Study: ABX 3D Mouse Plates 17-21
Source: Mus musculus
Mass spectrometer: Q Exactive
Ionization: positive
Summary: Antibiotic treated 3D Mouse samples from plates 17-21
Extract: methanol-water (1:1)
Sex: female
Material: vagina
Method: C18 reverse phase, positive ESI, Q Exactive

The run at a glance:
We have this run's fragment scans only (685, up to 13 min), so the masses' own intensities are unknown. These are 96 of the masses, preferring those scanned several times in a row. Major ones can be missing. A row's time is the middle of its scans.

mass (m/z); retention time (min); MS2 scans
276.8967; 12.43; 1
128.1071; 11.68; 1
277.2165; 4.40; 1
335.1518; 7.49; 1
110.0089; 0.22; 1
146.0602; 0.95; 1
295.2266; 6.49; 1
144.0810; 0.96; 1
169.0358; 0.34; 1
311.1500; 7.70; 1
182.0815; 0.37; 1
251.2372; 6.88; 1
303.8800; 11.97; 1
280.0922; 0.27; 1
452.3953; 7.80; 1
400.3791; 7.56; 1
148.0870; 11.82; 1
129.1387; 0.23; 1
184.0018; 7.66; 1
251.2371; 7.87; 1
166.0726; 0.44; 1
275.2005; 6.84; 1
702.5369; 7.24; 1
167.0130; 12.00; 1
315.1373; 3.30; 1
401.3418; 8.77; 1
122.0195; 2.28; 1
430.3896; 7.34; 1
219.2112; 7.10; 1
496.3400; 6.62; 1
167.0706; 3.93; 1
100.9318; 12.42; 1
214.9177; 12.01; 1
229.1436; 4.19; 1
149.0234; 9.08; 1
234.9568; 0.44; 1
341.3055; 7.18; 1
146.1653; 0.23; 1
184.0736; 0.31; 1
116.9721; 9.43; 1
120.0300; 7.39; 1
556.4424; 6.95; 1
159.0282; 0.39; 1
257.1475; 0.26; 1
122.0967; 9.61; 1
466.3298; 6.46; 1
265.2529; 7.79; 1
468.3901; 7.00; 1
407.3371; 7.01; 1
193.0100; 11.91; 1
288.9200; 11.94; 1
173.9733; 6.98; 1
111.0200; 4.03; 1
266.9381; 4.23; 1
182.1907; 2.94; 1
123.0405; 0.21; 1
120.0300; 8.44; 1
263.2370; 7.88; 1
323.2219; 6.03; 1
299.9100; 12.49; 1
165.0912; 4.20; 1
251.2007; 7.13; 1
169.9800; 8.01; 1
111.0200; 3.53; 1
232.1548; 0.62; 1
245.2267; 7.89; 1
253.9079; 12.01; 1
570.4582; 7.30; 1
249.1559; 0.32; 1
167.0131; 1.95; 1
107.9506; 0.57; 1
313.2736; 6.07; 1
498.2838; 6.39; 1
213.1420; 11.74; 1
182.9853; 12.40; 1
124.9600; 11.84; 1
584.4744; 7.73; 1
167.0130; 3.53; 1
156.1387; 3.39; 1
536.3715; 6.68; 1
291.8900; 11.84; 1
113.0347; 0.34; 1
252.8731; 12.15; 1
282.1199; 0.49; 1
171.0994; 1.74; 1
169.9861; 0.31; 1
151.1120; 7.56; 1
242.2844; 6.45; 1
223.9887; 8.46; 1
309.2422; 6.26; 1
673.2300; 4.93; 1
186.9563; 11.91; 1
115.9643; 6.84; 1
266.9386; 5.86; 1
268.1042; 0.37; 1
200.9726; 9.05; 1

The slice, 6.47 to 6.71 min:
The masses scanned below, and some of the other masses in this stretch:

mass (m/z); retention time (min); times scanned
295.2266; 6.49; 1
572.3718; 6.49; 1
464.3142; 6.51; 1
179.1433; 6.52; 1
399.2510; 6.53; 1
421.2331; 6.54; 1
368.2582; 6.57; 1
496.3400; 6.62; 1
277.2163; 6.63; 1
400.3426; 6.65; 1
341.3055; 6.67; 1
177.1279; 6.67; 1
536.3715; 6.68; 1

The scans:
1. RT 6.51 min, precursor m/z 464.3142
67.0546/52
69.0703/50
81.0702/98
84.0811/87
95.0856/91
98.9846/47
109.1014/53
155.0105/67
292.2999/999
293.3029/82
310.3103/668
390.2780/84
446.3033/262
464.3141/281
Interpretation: Ion C23H47NO6P+, likely [M+H]+ of C23H46NO6P; structure open. Likely class: Glycerophospholipids.
Ranked candidates for C23H46NO6P [M+H]+: CCCCCC=CCC=CCCCCCCCCNCCOP(=O)(O)OCC(O)CO (in silico): 0.13 | other: 0.87
Fragment ions: 67.0546 C5H7+ | 69.0703 C5H9+ | 81.0702 C6H9+ | 84.0811 C5H10N+ | 95.0856 C7H11+ | 98.9846 H4O4P+ | 109.1014 C8H13+ | 155.0105 C3H8O5P+ | 292.2999 C20H38N+ | 310.3103 C20H40NO+ | 390.2780 C20H41NO4P+ | 446.3033 C23H45NO5P+ | 464.3141 C23H47NO6P+ (precursor)

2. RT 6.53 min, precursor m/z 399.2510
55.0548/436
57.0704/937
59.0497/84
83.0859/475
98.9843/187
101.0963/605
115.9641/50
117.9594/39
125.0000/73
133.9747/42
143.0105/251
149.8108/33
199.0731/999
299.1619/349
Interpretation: [M+H]+ of C18H39O7P: Tri(butoxyethyl)phosphate, CCCCOCCOP(=O)(OCCOCCCC)OCCOCCCC. Likely class: Organic phosphoric acids and derivatives.
Ranked candidates for C18H39O7P [M+H]+: Tri(butoxyethyl)phosphate, CCCCOCCOP(=O)(OCCOCCCC)OCCOCCCC: 0.97 | other: 0.03
Fragment ions: 55.0548 C4H7+ | 57.0704 C4H9+ | 59.0497 C3H7O+ | 83.0859 C6H11+ | 98.9843 H4O4P+ | 101.0963 C6H13O+ | 125.0000 C2H6O4P+ | 143.0105 C2H8O5P+ | 199.0731 C6H16O5P+ | 299.1619 C12H28O6P+

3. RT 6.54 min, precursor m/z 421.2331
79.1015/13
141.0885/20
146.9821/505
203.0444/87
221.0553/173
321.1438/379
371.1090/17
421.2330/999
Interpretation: Comes out with scan 2, and together they fit one molecule, C18H39O7P, as [M+H]+ there and [M+Na]+ here. The ion is then C18H39NaO7P+.
Ranked candidates for C18H39O7P [M+Na]+: Tri(butoxyethyl)phosphate, CCCCOCCOP(=O)(OCCOCCCC)OCCOCCCC: 0.17 | other: 0.83
Fragment ions: 141.0885 C6H14NaO2+ | 146.9821 C2H5NaO4P+ | 203.0444 C6H13NaO4P+ | 221.0553 C6H15NaO5P+ | 321.1438 C12H27NaO6P+ | 421.2330 C18H39NaO7P+ (precursor)

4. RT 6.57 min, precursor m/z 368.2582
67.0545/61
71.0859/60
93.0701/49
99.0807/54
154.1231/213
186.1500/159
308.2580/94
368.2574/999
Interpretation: Composition C24H34NO2+; not identified further.
Fragment ions: 67.0545 C5H7+ | 71.0859 C5H11+ | 93.0701 C7H9+ | 99.0807 C6H11O+ | 154.1231 C9H16NO+ | 186.1500 C10H20NO2+ | 368.2574 C24H34NO2+ (precursor)

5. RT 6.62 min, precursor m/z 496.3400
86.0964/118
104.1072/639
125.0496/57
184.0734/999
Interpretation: Composition C24H51NO7P+; not identified further. Likely class: Glycerophospholipids.
Fragment ions: 86.0964 C5H12N+ | 104.1072 C5H14NO+ | 184.0734 C5H15NO4P+

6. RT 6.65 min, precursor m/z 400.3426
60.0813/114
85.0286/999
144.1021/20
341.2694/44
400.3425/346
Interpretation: Composition C23H46NO4+; not identified further. Likely class: Fatty Acyls.
Fragment ions: 60.0813 C3H10N+ | 85.0286 C4H5O2+ | 341.2694 C20H37O4+ | 400.3425 C23H46NO4+ (precursor)

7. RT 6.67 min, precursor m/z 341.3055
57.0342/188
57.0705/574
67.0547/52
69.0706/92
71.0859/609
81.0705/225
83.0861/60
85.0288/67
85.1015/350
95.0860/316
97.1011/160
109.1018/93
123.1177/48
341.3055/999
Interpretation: Composition C21H41O3+; not identified further. Likely class: Glycerolipids.
Fragment ions: 57.0342 C3H5O+ | 57.0705 C4H9+ | 67.0547 C5H7+ | 69.0706 C5H9+ | 71.0859 C5H11+ | 81.0705 C6H9+ | 83.0861 C6H11+ | 85.0288 C4H5O2+ | 85.1015 C6H13+ | 95.0860 C7H11+ | 97.1011 C7H13+ | 109.1018 C8H13+ | 123.1177 C9H15+ | 341.3055 C21H41O3+ (precursor)

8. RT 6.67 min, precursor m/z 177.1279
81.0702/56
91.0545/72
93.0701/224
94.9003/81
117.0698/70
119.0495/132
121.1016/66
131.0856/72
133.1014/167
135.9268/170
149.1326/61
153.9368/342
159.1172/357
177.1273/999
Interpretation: Composition C12H17O+; not identified further.
Fragment ions: 81.0702 C6H9+ | 91.0545 C7H7+ | 93.0701 C7H9+ | 117.0698 C9H9+ | 119.0495 C8H7O+ | 121.1016 C9H13+ | 131.0856 C10H11+ | 133.1014 C10H13+ | 149.1326 C11H17+ | 159.1172 C12H15+ | 177.1273 C12H17O+ (precursor)

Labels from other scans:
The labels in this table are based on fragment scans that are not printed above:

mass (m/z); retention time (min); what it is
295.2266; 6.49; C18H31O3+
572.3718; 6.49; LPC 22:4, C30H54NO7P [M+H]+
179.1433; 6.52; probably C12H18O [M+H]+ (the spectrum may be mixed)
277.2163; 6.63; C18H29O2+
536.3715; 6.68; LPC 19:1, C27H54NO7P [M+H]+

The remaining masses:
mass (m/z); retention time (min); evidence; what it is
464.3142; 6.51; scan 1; probably C23H46NO6P [M+H]+
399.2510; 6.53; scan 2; Tri(butoxyethyl)phosphate, C18H39O7P [M+H]+, usually a lab contaminant
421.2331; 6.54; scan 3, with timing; probably [M+Na]+ of the molecule that gives 399.2510 (Tri(butoxyethyl)phosphate), usually a lab contaminant
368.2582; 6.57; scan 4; C24H34NO2+
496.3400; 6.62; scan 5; C24H51NO7P+
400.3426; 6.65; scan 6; C23H46NO4+
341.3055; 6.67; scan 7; C21H41O3+
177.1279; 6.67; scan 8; C12H17O+

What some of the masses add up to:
- At 6.53 min, 2 masses probably come from one molecule, Tri(butoxyethyl)phosphate (C18H39O7P), usually a lab contaminant: 399.2510 [M+H]+ and 421.2331 [M+Na]+.